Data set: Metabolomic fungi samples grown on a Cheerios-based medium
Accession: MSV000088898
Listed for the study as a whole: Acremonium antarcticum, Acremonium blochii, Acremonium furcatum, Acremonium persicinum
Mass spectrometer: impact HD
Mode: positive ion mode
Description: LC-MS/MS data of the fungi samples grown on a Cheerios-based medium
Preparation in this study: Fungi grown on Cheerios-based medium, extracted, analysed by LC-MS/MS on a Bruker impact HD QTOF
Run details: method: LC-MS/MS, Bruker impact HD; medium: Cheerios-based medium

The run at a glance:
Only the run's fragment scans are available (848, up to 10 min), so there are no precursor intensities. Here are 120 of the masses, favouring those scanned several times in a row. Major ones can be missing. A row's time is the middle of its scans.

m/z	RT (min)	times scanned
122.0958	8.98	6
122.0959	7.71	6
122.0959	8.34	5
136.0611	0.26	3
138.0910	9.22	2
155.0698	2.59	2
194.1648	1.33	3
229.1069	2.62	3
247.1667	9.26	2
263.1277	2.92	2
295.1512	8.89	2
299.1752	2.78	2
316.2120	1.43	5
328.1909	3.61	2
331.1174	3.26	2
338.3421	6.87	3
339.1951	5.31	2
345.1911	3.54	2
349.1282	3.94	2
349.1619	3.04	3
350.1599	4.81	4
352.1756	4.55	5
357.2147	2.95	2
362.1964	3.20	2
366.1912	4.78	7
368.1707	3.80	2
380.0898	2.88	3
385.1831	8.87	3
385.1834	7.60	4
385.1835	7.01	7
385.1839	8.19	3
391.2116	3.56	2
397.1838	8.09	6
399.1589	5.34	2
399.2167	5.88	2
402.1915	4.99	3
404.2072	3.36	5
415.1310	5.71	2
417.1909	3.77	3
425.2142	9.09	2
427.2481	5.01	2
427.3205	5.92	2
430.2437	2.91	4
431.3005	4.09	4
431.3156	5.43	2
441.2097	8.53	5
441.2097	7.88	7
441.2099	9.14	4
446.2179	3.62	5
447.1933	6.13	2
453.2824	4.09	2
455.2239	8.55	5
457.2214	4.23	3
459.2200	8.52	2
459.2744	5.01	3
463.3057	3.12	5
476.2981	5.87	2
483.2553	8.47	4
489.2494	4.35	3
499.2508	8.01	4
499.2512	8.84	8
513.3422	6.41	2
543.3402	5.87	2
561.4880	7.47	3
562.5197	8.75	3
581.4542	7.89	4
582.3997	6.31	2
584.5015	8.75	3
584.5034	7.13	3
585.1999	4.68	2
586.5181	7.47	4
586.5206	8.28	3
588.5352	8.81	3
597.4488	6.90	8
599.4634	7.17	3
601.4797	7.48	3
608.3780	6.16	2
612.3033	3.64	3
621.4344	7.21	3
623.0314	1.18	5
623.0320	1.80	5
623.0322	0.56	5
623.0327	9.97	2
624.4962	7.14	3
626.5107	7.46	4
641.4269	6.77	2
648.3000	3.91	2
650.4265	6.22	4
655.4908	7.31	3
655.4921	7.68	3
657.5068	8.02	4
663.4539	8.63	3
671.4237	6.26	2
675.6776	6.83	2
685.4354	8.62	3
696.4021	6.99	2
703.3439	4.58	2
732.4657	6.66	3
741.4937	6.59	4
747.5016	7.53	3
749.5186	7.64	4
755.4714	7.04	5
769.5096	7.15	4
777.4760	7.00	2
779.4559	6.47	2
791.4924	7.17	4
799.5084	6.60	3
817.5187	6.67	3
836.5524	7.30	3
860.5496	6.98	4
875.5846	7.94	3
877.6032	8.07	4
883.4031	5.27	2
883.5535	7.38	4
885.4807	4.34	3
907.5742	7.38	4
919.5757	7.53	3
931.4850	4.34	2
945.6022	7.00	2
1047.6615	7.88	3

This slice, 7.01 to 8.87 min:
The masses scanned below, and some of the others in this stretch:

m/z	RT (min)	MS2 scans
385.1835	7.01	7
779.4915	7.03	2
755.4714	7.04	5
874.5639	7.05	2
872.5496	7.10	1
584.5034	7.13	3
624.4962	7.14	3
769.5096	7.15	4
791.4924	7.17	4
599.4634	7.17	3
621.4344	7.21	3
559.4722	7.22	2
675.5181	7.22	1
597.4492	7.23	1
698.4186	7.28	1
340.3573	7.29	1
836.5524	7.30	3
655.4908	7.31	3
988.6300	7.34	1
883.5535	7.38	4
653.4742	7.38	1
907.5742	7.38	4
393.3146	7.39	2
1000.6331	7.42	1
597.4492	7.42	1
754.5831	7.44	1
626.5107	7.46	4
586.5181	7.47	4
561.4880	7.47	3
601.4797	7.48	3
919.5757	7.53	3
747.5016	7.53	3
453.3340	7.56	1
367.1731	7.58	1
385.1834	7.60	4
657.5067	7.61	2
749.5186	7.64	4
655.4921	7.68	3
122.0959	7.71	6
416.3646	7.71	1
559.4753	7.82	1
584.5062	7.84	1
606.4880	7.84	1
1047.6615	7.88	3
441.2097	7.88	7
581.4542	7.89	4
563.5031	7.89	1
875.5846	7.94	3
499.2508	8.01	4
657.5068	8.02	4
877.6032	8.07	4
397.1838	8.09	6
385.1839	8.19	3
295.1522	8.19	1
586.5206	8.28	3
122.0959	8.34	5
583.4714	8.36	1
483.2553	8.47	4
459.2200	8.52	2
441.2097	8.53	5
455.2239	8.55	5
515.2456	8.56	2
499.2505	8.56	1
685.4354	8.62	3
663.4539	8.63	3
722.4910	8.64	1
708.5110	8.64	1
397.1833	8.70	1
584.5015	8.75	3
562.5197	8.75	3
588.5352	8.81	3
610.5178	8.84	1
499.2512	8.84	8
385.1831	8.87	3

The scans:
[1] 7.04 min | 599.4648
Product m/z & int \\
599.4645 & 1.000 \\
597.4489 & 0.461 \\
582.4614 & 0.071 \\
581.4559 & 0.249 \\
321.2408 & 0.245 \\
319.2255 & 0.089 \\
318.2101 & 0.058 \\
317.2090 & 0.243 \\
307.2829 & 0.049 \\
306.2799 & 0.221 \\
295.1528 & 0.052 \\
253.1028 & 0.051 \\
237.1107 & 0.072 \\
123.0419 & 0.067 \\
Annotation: Ion formula probably C36H64NaO5+. This scan alone may not settle the call.

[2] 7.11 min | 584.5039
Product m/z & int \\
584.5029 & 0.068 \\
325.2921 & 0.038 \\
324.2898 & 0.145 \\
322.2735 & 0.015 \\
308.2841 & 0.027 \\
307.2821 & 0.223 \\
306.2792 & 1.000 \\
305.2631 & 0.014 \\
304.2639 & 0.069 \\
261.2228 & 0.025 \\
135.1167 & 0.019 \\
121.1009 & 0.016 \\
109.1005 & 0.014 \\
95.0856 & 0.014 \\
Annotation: C38H66NO3+; most likely C38H65NO3 as [M+H]+. No structure assigned. Estimated probability 0.82. Class: Fatty Acyls.
Ranked candidates for C38H65NO3 [M+H]+: CCC=CCC=CCC=CCCCCCCCC(=O)NCCOC(=O)CCCCCCCC=CCC=CCCCCC (in silico), p=0.11; other, p=0.89
Fragment ions: m/z 584.5029 C38H66NO3+ (precursor); m/z 324.2898 C20H38NO2+; m/z 306.2792 C20H36NO+

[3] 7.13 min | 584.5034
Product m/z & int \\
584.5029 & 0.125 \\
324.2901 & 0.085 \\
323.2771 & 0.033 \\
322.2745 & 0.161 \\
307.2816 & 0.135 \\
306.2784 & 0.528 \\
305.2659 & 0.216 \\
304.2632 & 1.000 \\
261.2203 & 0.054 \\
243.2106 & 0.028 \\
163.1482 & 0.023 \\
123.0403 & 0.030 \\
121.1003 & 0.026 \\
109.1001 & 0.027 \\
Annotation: C38H66NO3+; most likely C38H65NO3 as [M+H]+. No structure assigned. Estimated probability 0.81. Class: Fatty Acyls.
Ranked candidates for C38H65NO3 [M+H]+: CCC=CCC=CCC=CCCCCCCCC(=O)NCCOC(=O)CCCCCCCC=CCC=CCCCCC (in silico), p=0.11; other, p=0.89
Fragment ions: m/z 584.5029 C38H66NO3+ (precursor); m/z 306.2784 C20H36NO+; m/z 304.2632 C20H34NO+; m/z 261.2203 C18H29O+

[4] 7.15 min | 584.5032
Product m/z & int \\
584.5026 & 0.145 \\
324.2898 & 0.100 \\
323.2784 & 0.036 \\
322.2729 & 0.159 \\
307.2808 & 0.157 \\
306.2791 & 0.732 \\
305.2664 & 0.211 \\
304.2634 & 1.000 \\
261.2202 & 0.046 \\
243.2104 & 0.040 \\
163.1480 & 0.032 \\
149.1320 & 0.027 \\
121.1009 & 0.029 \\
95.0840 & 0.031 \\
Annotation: C38H66NO3+; most likely C38H65NO3 as [M+H]+. No structure assigned. Estimated probability 0.81. Class: Fatty Acyls.
Ranked candidates for C38H65NO3 [M+H]+: CCC=CCC=CCC=CCCCCCCCC(=O)NCCOC(=O)CCCCCCCC=CCC=CCCCCC (in silico), p=0.11; other, p=0.89
Fragment ions: m/z 584.5026 C38H66NO3+ (precursor); m/z 324.2898 C20H38NO2+; m/z 322.2729 C20H36NO2+; m/z 306.2791 C20H36NO+; m/z 304.2634 C20H34NO+; m/z 261.2202 C18H29O+; m/z 243.2104 C18H27+

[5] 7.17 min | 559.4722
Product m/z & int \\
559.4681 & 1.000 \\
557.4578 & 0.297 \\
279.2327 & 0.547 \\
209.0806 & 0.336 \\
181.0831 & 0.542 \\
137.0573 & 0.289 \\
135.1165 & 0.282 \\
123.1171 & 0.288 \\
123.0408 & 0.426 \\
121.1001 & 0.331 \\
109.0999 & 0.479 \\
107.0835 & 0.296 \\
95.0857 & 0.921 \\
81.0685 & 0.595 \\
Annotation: Ion formula probably C36H63O4+. This scan alone may not settle the call.

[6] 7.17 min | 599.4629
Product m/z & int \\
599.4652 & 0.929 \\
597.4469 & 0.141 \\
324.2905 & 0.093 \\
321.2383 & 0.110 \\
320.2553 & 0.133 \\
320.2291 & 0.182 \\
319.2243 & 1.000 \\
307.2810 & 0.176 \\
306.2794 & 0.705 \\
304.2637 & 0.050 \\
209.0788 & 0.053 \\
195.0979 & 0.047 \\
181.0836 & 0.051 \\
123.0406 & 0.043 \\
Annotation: Ion formula probably C36H64NaO5+. This scan alone may not settle the call. Estimated probability 0.74.
Fragment ions: m/z 599.4652 C36H64NaO5+ (precursor); m/z 321.2383 C18H34NaO3+; m/z 195.0979 C9H16NaO3+; m/z 181.0836 C8H14NaO3+; m/z 123.0406 C5H8NaO2+

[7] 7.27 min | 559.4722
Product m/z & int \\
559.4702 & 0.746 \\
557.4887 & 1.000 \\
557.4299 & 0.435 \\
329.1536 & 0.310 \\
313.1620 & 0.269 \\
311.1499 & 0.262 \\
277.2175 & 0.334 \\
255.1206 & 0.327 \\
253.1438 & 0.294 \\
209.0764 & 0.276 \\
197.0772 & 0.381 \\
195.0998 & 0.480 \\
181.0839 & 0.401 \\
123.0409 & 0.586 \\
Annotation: Ion formula probably C36H63O4+. This scan alone may not settle the call. Some main peaks are unassigned, so the spectrum may be mixed.

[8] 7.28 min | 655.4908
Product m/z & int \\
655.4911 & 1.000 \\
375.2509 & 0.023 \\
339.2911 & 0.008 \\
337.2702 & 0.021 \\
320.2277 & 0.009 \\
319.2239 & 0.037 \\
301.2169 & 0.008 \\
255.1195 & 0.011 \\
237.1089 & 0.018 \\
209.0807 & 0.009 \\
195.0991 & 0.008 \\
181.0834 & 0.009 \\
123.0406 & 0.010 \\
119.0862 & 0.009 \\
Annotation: Ion formula probably C39H68NaO6+. Estimated probability 0.61.
Fragment ions: m/z 655.4911 C39H68NaO6+ (precursor); m/z 337.2702 C19H38NaO3+; m/z 255.1195 C11H20NaO5+; m/z 237.1089 C11H18NaO4+; m/z 209.0807 C11H13O4+; m/z 195.0991 C9H16NaO3+; m/z 181.0834 C8H14NaO3+; m/z 123.0406 C5H8NaO2+

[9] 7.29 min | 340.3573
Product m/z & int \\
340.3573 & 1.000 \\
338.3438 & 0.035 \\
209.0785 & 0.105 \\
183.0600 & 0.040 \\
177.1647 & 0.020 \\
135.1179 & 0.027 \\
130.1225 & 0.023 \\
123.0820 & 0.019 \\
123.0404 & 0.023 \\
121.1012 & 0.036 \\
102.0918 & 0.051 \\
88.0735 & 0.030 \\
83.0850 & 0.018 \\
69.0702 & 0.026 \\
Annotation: Ion formula probably C22H46NO+. This scan alone may not settle the call.

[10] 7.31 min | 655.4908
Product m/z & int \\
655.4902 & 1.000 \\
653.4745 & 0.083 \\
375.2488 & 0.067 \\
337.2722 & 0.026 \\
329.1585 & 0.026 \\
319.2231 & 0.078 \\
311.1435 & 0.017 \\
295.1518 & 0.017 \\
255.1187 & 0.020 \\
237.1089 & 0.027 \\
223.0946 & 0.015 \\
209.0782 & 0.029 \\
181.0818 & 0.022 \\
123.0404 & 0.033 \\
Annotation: Ion formula probably C39H68NaO6+. Estimated probability 0.59.
Fragment ions: m/z 655.4902 C39H68NaO6+ (precursor); m/z 375.2488 C21H36NaO4+; m/z 337.2722 C21H37O3+; m/z 319.2231 C18H32NaO3+; m/z 255.1187 C11H20NaO5+; m/z 237.1089 C11H18NaO4+; m/z 223.0946 C12H15O4+; m/z 209.0782 C9H14NaO4+; m/z 181.0818 C8H14NaO3+; m/z 123.0404 C5H8NaO2+

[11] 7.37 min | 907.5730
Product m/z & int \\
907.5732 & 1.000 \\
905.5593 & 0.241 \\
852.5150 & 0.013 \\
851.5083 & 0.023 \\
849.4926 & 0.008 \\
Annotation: Ion formula probably C48H84NaO14+. This scan alone may not settle the call.

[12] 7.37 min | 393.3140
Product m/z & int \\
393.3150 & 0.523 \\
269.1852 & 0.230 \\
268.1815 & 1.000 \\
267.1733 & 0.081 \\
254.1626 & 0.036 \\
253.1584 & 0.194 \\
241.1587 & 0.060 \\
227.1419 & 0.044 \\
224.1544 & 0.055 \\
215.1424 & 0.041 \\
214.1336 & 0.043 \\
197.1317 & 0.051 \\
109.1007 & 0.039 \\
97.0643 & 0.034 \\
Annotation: Ion formula probably C28H41O+. This scan alone may not settle the call. Estimated probability 0.60.
Ranked candidates for C28H40O [M+H]+: ergosta-4,6,8,22-tetraen-3-one, CC(C)C(C)C=CC(C)C1CCC2C3=C(CCC21C)C1(C)CCC(=O)C=C1C=C3, p=0.22; other, p=0.78
Fragment ions: m/z 393.3150 C28H41O+ (precursor); m/z 268.1815 C19H24O+•; m/z 267.1733 C19H23O+ (loss of C9H18); m/z 253.1584 C18H21O+ (loss of C10H20); m/z 241.1587 C17H21O+ (loss of C11H20); m/z 227.1419 C16H19O+ (loss of C12H22); m/z 215.1424 C15H19O+ (loss of C13H22); m/z 197.1317 C15H17+ (loss of C13H24O)

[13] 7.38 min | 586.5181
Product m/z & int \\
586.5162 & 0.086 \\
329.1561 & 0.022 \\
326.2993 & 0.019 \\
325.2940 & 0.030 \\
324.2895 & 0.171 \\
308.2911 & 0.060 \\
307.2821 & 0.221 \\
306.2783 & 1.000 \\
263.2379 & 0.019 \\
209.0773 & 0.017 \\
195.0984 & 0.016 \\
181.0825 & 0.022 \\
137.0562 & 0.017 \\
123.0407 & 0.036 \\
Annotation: C38H68NO3+; most likely C38H67NO3 as [M+H]+. No structure assigned. Estimated probability 0.93.
Ranked candidates for C38H67NO3 [M+H]+: CCCCCC=CCC=CCCCCCCCC(=O)NCCOC(=O)CCCCCCCC=CCC=CCCCCC (in silico), p=0.18; CCCCCC=CCC=CCCCCCCCC(=O)N(CCO)C(=O)CCCCCCCC=CCC=CCCCCC, p=0.04; other, p=0.78
Fragment ions: m/z 324.2895 C20H38NO2+; m/z 306.2783 C20H36NO+

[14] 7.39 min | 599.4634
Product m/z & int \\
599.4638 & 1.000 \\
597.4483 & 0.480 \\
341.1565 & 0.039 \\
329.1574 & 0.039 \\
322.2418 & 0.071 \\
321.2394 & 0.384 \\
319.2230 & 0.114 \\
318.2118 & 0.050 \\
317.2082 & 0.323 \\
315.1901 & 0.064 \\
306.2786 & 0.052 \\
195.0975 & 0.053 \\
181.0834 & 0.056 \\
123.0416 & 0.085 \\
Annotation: Ion formula probably C36H64NaO5+. This scan alone may not settle the call. Estimated probability 0.66.
Fragment ions: m/z 599.4638 C36H64NaO5+ (precursor); m/z 321.2394 C18H34NaO3+; m/z 319.2230 C18H32NaO3+; m/z 317.2082 C18H30NaO3+; m/z 195.0975 C9H16NaO3+; m/z 181.0834 C8H14NaO3+; m/z 123.0416 C5H8NaO2+

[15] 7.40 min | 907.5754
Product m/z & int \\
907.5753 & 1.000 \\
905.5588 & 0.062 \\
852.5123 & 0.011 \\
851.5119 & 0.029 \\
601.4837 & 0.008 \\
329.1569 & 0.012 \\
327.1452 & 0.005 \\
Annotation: Ion formula probably C48H84NaO14+. This scan alone may not settle the call.

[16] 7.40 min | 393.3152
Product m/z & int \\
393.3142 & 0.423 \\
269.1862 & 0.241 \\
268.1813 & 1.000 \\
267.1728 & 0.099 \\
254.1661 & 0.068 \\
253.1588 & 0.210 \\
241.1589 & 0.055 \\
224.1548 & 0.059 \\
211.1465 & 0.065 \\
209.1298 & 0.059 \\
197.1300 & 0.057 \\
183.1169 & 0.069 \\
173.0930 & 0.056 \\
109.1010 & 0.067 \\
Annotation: Ion formula probably C28H41O+. This scan alone may not settle the call. Estimated probability 0.73.
Fragment ions: m/z 393.3142 C28H41O+ (precursor); m/z 268.1813 C19H24O+•; m/z 267.1728 C19H23O+ (loss of C9H18); m/z 253.1588 C18H21O+ (loss of C10H20); m/z 211.1465 C16H19+ (loss of C12H22O); m/z 183.1169 C14H15+; m/z 109.1010 C8H13+

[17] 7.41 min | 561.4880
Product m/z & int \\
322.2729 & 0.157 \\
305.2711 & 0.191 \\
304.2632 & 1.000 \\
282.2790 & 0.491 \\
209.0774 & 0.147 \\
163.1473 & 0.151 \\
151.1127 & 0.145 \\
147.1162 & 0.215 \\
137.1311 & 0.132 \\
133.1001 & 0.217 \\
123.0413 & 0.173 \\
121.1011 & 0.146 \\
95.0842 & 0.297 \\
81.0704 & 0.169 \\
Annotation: Composition C36H65O4+; not identified further.

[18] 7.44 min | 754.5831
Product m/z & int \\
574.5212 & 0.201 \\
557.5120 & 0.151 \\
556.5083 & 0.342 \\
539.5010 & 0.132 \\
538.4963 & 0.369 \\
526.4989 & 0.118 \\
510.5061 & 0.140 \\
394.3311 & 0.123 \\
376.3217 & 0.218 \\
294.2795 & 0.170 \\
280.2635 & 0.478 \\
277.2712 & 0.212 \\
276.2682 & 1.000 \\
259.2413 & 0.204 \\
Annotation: C43H80NO9+; most likely C43H79NO9 as [M+H]+. No structure assigned. Estimated probability 0.99.
Fragment ions: m/z 556.5083 C37H66NO2+ (loss of C6H14O7); m/z 394.3311 C24H44NO3+; m/z 280.2635 C18H34NO+; m/z 276.2682 C19H34N+; m/z 259.2413 C19H31+

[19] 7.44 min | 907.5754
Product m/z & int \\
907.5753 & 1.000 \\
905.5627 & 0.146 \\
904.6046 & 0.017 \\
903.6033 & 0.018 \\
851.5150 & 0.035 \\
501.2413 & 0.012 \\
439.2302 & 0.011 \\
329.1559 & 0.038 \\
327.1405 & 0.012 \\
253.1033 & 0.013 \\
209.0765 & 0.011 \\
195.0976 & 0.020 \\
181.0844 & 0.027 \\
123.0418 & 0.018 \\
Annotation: Ion formula probably C48H84NaO14+. This scan alone may not settle the call.

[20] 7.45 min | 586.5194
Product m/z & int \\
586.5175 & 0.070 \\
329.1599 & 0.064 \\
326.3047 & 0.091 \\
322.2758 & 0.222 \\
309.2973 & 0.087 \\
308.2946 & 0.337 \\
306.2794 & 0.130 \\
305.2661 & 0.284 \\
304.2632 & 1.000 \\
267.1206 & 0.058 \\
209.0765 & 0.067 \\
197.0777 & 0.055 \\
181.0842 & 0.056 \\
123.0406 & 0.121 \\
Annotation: C38H68NO3+; most likely C38H67NO3 as [M+H]+. No structure assigned. This scan alone may not settle the call. Estimated probability 0.88.
Ranked candidates for C38H67NO3 [M+H]+: CCCCCC=CCC=CCCCCCCCC(=O)NCCOC(=O)CCCCCCCC=CCC=CCCCCC (in silico), p=0.15; CCCCCC=CCC=CCCCCCCCC(=O)N(CCO)C(=O)CCCCCCCC=CCC=CCCCCC, p=0.04; other, p=0.81
Fragment ions: m/z 586.5175 C38H68NO3+ (precursor); m/z 326.3047 C20H40NO2+; m/z 308.2946 C20H38NO+; m/z 304.2632 C20H34NO+; m/z 181.0842 C10H13O3+

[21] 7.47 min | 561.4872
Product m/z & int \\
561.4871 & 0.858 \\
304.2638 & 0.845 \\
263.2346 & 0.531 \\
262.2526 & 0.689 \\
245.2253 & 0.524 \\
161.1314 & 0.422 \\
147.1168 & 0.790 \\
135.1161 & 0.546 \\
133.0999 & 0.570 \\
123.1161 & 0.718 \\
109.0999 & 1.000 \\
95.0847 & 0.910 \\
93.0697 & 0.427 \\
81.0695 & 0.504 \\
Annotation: Composition C36H65O4+; not identified further. Estimated probability 1.00.
Fragment ions: m/z 561.4871 C36H65O4+ (precursor); m/z 263.2346 C18H31O+; m/z 245.2253 C18H29+; m/z 161.1314 C12H17+; m/z 147.1168 C11H15+; m/z 135.1161 C10H15+; m/z 133.0999 C10H13+; m/z 123.1161 C9H15+; m/z 109.0999 C8H13+; m/z 95.0847 C7H11+; m/z 93.0697 C7H9+; m/z 81.0695 C6H9+

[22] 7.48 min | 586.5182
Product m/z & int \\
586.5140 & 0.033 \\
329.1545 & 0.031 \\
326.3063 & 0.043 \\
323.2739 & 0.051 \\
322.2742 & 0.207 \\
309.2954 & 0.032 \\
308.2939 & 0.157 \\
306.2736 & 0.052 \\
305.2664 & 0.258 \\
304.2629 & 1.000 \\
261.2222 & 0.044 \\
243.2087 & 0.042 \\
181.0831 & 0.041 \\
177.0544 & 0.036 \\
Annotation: C38H68NO3+; most likely C38H67NO3 as [M+H]+. No structure assigned. Estimated probability 0.86. Class: Fatty Acyls. This scan alone may not settle the call.
Ranked candidates for C38H67NO3 [M+H]+: CCCCCC=CCC=CCCCCCCCC(=O)NCCOC(=O)CCCCCCCC=CCC=CCCCCC (in silico), p=0.15; CCCCCC=CCC=CCCCCCCCC(=O)N(CCO)C(=O)CCCCCCCC=CCC=CCCCCC, p=0.04; other, p=0.81
Fragment ions: m/z 586.5140 C38H68NO3+ (precursor); m/z 322.2742 C20H36NO2+; m/z 308.2939 C20H38NO+; m/z 304.2629 C20H34NO+; m/z 243.2087 C18H27+

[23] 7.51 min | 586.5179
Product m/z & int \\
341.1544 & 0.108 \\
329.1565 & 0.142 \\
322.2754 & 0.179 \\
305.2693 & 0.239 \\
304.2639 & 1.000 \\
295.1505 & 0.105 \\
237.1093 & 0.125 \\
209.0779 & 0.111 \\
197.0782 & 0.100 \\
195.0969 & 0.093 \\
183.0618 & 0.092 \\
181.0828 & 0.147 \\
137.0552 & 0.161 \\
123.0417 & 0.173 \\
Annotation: Ion formula probably C38H68NO3+. This scan alone may not settle the call.

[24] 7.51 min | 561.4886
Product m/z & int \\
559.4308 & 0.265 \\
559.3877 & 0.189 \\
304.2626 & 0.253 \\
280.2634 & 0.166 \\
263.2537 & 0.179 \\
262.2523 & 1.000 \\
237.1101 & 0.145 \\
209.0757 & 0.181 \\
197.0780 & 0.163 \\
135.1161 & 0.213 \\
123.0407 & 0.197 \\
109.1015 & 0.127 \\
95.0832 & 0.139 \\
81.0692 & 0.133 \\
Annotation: Ion formula probably C36H65O4+. Some main peaks are unassigned, so the spectrum may be mixed.

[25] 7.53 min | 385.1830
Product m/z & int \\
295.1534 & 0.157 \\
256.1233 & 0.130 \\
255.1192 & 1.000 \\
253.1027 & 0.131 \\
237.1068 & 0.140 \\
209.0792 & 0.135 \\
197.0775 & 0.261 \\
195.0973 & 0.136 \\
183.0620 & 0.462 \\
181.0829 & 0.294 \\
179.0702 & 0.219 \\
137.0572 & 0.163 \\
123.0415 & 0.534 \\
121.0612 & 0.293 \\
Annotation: Ion formula probably C17H30NaO8+. Estimated probability 0.60.
Fragment ions: m/z 295.1534 C16H23O5+; m/z 255.1192 C11H20NaO5+ (loss of C6H10O3); m/z 253.1027 C11H18NaO5+ (loss of C6H12O3); m/z 209.0792 C11H13O4+; m/z 197.0775 C8H14NaO4+ (loss of C9H16O4); m/z 183.0620 C7H12NaO4+; m/z 181.0829 C8H14NaO3+; m/z 179.0702 C10H11O3+; m/z 137.0572 C6H10NaO2+; m/z 123.0415 C5H8NaO2+; m/z 121.0612 C6H10NaO+

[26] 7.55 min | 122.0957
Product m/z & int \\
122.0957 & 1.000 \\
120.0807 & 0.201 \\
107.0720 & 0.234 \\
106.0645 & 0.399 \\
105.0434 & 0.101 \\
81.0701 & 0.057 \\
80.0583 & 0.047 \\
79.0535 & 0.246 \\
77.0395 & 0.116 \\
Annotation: C8H12N+; most likely C8H11N as [M+H]+. No structure assigned. Estimated probability 0.89.
Ranked candidates for C8H11N [M+H]+: 2,4,6-Trimethylpyridine, Cc1cc(C)nc(C)c1, p=0.21; 3,5-Xylidine, Cc1cc(C)cc(N)c1, p=0.04; 2,3-Xylidine, Cc1cccc(N)c1C, p=0.03; 2,4-Dimethylaniline, Cc1ccc(N)c(C)c1, p=0.03; other, p=0.69
Fragment ions: m/z 122.0957 C8H12N+ (precursor); m/z 107.0720 C7H9N+•; m/z 106.0645 C7H8N+ (loss of CH4); m/z 81.0701 C6H9+ (loss of C2H3N); m/z 79.0535 C6H7+ (loss of C2H5N)

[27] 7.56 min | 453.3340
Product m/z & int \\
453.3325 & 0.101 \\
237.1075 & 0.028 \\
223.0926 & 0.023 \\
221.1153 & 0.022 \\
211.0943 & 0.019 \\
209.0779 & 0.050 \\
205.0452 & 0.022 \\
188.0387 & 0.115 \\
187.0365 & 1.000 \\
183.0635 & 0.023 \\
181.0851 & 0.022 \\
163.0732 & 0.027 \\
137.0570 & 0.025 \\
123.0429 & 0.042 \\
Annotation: Ion formula probably C28H46NaO3+. Estimated probability 0.58.
Ranked candidates for C28H46O3 [M+Na]+: Cc1c(O)cc2c(c1C=O)OC(C)(CCCC(C)CCCC(C)CCCC(C)C)CC2, p=0.11; Cc1cc(O)c(C=O)c2c1OC(C)(CCCC(C)CCCC(C)CCCC(C)C)CC2, p=0.10; CC(=O)c1c(O)ccc2c1OC(C)(CCCC(C)CCCC(C)CCCC(C)C)CC2, p=0.06; CC(=O)c1cc2c(cc1O)OC(C)(CCCC(C)CCCC(C)CCCC(C)C)CC2, p=0.04; other, p=0.69
Fragment ions: m/z 453.3325 C28H46NaO3+ (precursor); m/z 187.0365 C9H8NaO3+; m/z 123.0429 C7H7O2+

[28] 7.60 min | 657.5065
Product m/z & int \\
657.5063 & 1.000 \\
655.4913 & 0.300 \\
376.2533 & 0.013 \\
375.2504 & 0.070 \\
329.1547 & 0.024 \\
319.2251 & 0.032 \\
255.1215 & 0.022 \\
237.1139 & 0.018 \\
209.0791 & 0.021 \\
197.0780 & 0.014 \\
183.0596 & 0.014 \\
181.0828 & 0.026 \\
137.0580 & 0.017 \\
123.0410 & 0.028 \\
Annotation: Composition C39H70NaO6+; not identified further.

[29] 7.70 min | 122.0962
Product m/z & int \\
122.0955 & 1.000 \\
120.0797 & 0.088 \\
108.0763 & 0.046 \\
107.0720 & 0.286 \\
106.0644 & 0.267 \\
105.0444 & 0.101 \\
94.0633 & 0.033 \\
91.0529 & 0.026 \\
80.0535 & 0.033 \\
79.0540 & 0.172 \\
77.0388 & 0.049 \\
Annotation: C8H12N+; most likely C8H11N as [M+H]+. No structure assigned. Estimated probability 1.00.
Ranked candidates for C8H11N [M+H]+: 2,4,6-Trimethylpyridine, Cc1cc(C)nc(C)c1, p=0.38; 2,3,6-trimethylpyridine, Cc1ccc(C)c(C)n1, p=0.04; other, p=0.58
Fragment ions: m/z 122.0955 C8H12N+ (precursor); m/z 107.0720 C7H9N+•; m/z 106.0644 C7H8N+ (loss of CH4); m/z 91.0529 C7H7+ (loss of CH5N); m/z 79.0540 C6H7+ (loss of C2H5N); m/z 77.0388 C6H5+ (loss of C2H7N)

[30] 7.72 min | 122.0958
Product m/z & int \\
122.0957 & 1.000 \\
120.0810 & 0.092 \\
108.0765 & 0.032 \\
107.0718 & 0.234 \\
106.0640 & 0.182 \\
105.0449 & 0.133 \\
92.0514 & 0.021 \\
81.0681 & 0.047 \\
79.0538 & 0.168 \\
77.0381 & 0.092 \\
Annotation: C8H12N+; most likely C8H11N as [M+H]+. No structure assigned. Estimated probability 0.89.
Ranked candidates for C8H11N [M+H]+: 2,4,6-Trimethylpyridine, Cc1cc(C)nc(C)c1, p=0.21; 3,5-Xylidine, Cc1cc(C)cc(N)c1, p=0.04; 2,3-Xylidine, Cc1cccc(N)c1C, p=0.03; 2,4-Dimethylaniline, Cc1ccc(N)c(C)c1, p=0.03; other, p=0.69
Fragment ions: m/z 122.0957 C8H12N+ (precursor); m/z 107.0718 C7H9N+•; m/z 106.0640 C7H8N+ (loss of CH4); m/z 79.0538 C6H7+ (loss of C2H5N); m/z 77.0381 C6H5+ (loss of C2H7N)

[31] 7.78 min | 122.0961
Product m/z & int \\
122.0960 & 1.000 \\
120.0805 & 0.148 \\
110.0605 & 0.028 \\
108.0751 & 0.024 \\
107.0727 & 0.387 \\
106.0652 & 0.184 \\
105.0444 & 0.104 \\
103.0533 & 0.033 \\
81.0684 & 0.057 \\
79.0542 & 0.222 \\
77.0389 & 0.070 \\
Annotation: C8H12N+; most likely C8H11N as [M+H]+. No structure assigned. Estimated probability 0.99. Class: Pyridines and derivatives.
Ranked candidates for C8H11N [M+H]+: 2,4,6-Trimethylpyridine, Cc1cc(C)nc(C)c1, p=0.38; 2,3,6-trimethylpyridine, Cc1ccc(C)c(C)n1, p=0.04; other, p=0.58
Fragment ions: m/z 122.0960 C8H12N+ (precursor); m/z 107.0727 C7H9N+•; m/z 106.0652 C7H8N+ (loss of CH4); m/z 79.0542 C6H7+ (loss of C2H5N); m/z 77.0389 C6H5+ (loss of C2H7N)

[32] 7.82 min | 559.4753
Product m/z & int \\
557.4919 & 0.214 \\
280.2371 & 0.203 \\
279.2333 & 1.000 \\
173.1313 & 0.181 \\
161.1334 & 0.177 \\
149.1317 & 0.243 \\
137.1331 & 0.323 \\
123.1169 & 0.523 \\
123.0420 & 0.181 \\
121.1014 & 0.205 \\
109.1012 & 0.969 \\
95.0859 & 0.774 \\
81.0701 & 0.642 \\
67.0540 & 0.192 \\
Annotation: Fragments with one fitting formula: 173.1313 C13H17+, 149.1317 C11H17+, 123.1169 C9H15+, 121.1014 C9H13+, 109.1012 C8H13+, 81.0701 C6H9+, 67.0540 C5H7+.

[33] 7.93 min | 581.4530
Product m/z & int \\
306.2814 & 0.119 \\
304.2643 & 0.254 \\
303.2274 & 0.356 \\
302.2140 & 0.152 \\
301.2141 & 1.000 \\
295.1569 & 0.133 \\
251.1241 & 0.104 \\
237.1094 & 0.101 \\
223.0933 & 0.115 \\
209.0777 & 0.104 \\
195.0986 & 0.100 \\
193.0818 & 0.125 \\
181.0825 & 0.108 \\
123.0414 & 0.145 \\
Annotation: C36H62NaO4+; most likely C36H62O4 as [M+Na]+. No structure assigned. Estimated probability 0.83. Class: Fatty Acyls. This scan alone may not settle the call.
Ranked candidates for C36H62O4 [M+Na]+: FAHFA 18:2/18:2, CCCCCC=CCC=CCCCCCCCC(=O)OC(C=CCC=CCCCCC)CCCCCCC(=O)O, p=0.18; CCCCCC=CCC=CCCCCCCCC(=O)OC(C=CC=CCCCCCCCC(=O)O)CCCCC, p=0.10; CCCCCC=CCC=CCCCCCCCC(=O)OC(CC=CCC=CCCCCCCCC(=O)O)CCC, p=0.04; CCCCCC=CC=CC(CCCCCCCC(=O)O)OC(=O)CCCCCCCC=CCC=CCCCCC, p=0.03; other, p=0.65
Fragment ions: m/z 303.2274 C18H32NaO2+; m/z 301.2141 C20H29O2+; m/z 251.1241 C12H20NaO4+; m/z 237.1094 C11H18NaO4+; m/z 223.0933 C10H16NaO4+; m/z 209.0777 C9H14NaO4+; m/z 195.0986 C9H16NaO3+; m/z 193.0818 C9H14NaO3+; m/z 181.0825 C8H14NaO3+; m/z 123.0414 C5H8NaO2+

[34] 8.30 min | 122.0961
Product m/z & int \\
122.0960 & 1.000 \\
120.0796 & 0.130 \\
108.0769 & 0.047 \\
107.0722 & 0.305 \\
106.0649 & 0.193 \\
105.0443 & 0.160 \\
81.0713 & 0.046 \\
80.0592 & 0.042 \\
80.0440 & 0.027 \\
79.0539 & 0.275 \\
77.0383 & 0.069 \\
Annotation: Level 3: related to the [M+H]+ ion of 3,5-Dimethylpyridine, Cc1cncc(C)c1, with +CH2 (+14.0157 Da). 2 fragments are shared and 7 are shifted. Likely C8H11N, observed as [M+H]+. Suggests one more CH2 (methylated form or homolog). Treat the relationship as a lead only.
Fragment ions: m/z 122.0960 C8H12N+ (precursor); m/z 107.0722 C7H9N+•; m/z 106.0649 C7H8N+ (loss of CH4); m/z 79.0539 C6H7+ (loss of C2H5N); m/z 77.0383 C6H5+ (loss of C2H7N)

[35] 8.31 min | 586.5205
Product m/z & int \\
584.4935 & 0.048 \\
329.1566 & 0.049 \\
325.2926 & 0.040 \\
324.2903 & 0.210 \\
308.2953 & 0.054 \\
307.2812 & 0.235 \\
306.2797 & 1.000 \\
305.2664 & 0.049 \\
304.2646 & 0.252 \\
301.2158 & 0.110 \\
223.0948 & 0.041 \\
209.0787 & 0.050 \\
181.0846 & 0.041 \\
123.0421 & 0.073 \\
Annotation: Ion formula probably C38H68NO3+. This scan alone may not settle the call.

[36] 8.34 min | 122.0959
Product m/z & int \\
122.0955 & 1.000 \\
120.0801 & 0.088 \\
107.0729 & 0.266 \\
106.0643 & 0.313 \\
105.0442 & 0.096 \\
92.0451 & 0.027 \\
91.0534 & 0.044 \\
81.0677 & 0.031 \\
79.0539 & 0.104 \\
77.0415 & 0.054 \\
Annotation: C8H12N+; most likely C8H11N as [M+H]+. No structure assigned. Estimated probability 0.89.
Ranked candidates for C8H11N [M+H]+: 2,4,6-Trimethylpyridine, Cc1cc(C)nc(C)c1, p=0.21; 3,5-Xylidine, Cc1cc(C)cc(N)c1, p=0.04; 2,3-Xylidine, Cc1cccc(N)c1C, p=0.03; 2,4-Dimethylaniline, Cc1ccc(N)c(C)c1, p=0.03; other, p=0.69
Fragment ions: m/z 122.0955 C8H12N+ (precursor); m/z 107.0729 C7H9N+•; m/z 106.0643 C7H8N+ (loss of CH4); m/z 91.0534 C7H7+ (loss of CH5N); m/z 79.0539 C6H7+ (loss of C2H5N)

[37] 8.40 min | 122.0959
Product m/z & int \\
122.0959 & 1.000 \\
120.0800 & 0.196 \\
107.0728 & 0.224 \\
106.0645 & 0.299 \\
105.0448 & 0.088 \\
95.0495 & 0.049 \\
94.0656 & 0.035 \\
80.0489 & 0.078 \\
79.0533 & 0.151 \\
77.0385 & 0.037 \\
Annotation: Composition C8H12N+; not identified further. Estimated probability 0.92.
Fragment ions: m/z 122.0959 C8H12N+ (precursor); m/z 107.0728 C7H9N+•; m/z 106.0645 C7H8N+ (loss of CH4); m/z 94.0656 C6H8N+ (loss of C2H4); m/z 80.0489 C5H6N+ (loss of C3H6); m/z 79.0533 C6H7+ (loss of C2H5N); m/z 77.0385 C6H5+ (loss of C2H7N)

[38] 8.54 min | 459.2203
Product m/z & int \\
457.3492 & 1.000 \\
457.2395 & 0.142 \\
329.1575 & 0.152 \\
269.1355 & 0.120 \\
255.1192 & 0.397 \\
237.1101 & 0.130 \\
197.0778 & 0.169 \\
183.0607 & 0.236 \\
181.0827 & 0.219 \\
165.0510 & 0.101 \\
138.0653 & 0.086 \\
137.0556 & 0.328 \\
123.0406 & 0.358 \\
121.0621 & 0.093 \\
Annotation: Probably not a sample metabolite as such: magnesium adduct ion, MgC16H38N3O8Cl+. Estimated probability 0.85.

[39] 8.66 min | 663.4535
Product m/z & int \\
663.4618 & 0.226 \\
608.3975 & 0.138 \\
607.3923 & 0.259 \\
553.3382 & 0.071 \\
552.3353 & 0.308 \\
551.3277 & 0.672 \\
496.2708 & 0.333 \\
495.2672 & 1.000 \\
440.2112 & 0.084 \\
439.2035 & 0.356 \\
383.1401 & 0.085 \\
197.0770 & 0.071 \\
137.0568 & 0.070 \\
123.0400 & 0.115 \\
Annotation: Likely Tris(2,4-di-tert-butylphenyl)phosphate, CC(C)(C)c1ccc(OP(=O)(Oc2ccc(C(C)(C)C)cc2C(C)(C)C)Oc2ccc(C(C)(C)C)cc2C(C)(C)C)c(C(C)(C)C)c1 (C42H63O4P, [M+H]+).

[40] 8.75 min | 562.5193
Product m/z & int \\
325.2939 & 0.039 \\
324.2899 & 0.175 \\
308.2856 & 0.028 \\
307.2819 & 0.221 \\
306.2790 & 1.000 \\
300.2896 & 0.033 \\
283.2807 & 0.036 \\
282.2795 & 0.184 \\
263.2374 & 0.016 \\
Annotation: C36H68NO3+; most likely C36H67NO3 as [M+H]+. No structure assigned. Estimated probability 0.73.
Ranked candidates for C36H67NO3 [M+H]+: CCCCCC=CCC=CCCCCCCCC(=O)NCCOC(=O)CCCCCCCCCCCCCCC (in silico), p=0.15; 2-(hexadecanoylamino)ethyl (9Z,12Z)-octadeca-9,12-dienoate, CCCCCC=CCC=CCCCCCCCC(=O)OCCNC(=O)CCCCCCCCCCCCCCC, p=0.03; other, p=0.82
Fragment ions: m/z 324.2899 C20H38NO2+; m/z 306.2790 C20H36NO+

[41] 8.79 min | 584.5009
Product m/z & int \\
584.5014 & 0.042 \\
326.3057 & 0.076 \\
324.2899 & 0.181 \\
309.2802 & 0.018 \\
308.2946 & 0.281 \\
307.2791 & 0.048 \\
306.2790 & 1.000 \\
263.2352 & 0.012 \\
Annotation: Elutes with scan 40, and the two masses fit one molecule, C36H67NO3, as [M+H]+ there and [M+Na]+ here. So this ion is probably C36H67NNaO3+.
Fragment ions: m/z 584.5014 C36H67NNaO3+ (precursor); m/z 324.2899 C20H38NO2+; m/z 308.2946 C20H38NO+; m/z 306.2790 C20H36NO+

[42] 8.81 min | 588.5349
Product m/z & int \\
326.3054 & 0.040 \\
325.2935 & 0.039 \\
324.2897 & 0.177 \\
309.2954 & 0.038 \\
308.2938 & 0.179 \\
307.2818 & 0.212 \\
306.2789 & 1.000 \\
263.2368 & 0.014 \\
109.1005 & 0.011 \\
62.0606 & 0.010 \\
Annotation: C38H70NO3+; most likely C38H69NO3 as [M+H]+. No structure assigned. Estimated probability 0.90.
Ranked candidates for C38H69NO3 [M+H]+: CCCCCC=CCC=CCCCCCCCC(=O)NCCOC(=O)CCCCCCCC=CCCCCCCCC (in silico), p=0.19; other, p=0.81
Fragment ions: m/z 324.2897 C20H38NO2+; m/z 308.2938 C20H38NO+; m/z 306.2789 C20H36NO+

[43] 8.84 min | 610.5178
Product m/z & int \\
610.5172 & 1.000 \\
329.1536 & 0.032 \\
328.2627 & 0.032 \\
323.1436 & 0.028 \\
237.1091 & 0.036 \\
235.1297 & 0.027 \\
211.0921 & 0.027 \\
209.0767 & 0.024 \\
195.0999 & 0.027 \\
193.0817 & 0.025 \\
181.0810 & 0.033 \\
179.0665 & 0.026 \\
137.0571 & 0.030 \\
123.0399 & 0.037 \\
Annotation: Comes out with scan 42, and the two masses fit one molecule, C38H69NO3, as [M+H]+ there and [M+Na]+ here. The ion is then C38H69NNaO3+.

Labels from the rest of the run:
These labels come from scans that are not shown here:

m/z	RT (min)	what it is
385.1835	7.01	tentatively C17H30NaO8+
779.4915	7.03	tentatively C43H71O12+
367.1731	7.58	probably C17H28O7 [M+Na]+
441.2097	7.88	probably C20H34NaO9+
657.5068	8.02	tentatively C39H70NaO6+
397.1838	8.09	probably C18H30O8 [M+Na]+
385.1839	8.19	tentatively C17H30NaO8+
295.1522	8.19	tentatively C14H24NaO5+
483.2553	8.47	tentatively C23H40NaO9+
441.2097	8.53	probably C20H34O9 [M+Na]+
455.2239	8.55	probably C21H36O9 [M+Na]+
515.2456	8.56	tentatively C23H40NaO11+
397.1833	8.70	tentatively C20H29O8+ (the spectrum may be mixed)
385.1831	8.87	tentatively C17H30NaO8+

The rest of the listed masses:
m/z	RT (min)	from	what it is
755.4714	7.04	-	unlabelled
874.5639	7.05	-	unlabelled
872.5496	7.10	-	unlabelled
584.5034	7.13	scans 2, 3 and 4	probably C38H65NO3 [M+H]+
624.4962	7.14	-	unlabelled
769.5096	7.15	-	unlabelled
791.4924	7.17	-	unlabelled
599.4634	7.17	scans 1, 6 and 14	tentatively C36H64NaO5+
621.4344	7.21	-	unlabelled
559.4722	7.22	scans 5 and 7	tentatively C36H63O4+
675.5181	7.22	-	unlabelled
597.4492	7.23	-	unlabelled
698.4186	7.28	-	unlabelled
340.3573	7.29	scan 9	tentatively C22H46NO+
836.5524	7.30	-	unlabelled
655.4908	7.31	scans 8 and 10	tentatively C39H68NaO6+
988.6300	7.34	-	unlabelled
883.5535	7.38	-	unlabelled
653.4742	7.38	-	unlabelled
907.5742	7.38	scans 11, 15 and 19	tentatively C48H84NaO14+
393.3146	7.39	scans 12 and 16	tentatively C28H41O+
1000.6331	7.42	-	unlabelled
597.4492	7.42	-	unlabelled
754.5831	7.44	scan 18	probably C43H79NO9 [M+H]+
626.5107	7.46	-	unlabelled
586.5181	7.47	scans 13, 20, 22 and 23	probably C38H67NO3 [M+H]+
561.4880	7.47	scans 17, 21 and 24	probably C36H65O4+
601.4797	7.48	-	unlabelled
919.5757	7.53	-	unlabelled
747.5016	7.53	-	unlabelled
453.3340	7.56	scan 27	tentatively C28H46NaO3+
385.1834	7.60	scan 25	tentatively C17H30NaO8+
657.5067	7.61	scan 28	probably C39H70NaO6+
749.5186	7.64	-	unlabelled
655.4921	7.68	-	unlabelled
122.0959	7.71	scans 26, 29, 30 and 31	probably C8H11N [M+H]+
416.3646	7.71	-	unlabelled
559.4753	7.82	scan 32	unlabelled
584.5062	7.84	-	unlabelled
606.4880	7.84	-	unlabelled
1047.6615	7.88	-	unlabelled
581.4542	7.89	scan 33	probably C36H62O4 [M+Na]+
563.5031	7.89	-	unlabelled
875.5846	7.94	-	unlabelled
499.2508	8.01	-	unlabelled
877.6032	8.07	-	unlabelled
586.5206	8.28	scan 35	tentatively C38H68NO3+
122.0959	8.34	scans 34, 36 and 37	probably C8H11N [M+H]+
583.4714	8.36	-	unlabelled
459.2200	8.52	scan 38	probably a magnesium adduct ion
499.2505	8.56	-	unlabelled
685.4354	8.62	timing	probably [M+Na]+ of the molecule that gives 663.4539 (likely Tris(2,4-di-tert-butylphenyl)phosphate), usually a lab contaminant
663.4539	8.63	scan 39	likely Tris(2,4-di-tert-butylphenyl)phosphate, C42H63O4P [M+H]+, usually a lab contaminant
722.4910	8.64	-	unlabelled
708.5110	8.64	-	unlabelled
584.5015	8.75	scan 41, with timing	probably [M+Na]+ of the molecule that gives 562.5197 (C36H67NO3)
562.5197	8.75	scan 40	probably C36H67NO3 [M+H]+
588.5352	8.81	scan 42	probably C38H69NO3 [M+H]+
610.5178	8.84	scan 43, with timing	probably [M+Na]+ of the molecule that gives 588.5352 (C38H69NO3)
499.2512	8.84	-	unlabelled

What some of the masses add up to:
- At 8.63 min, 2 masses probably come from one molecule, likely Tris(2,4-di-tert-butylphenyl)phosphate (C42H63O4P), usually a lab contaminant: 663.4539 [M+H]+ and 685.4354 [M+Na]+.
- At 8.75 min, 2 masses probably come from one molecule, C36H67NO3: 562.5197 [M+H]+ and 584.5015 [M+Na]+.
- At 8.81 min, 2 masses probably come from one molecule, C38H69NO3: 588.5352 [M+H]+ and 610.5178 [M+Na]+.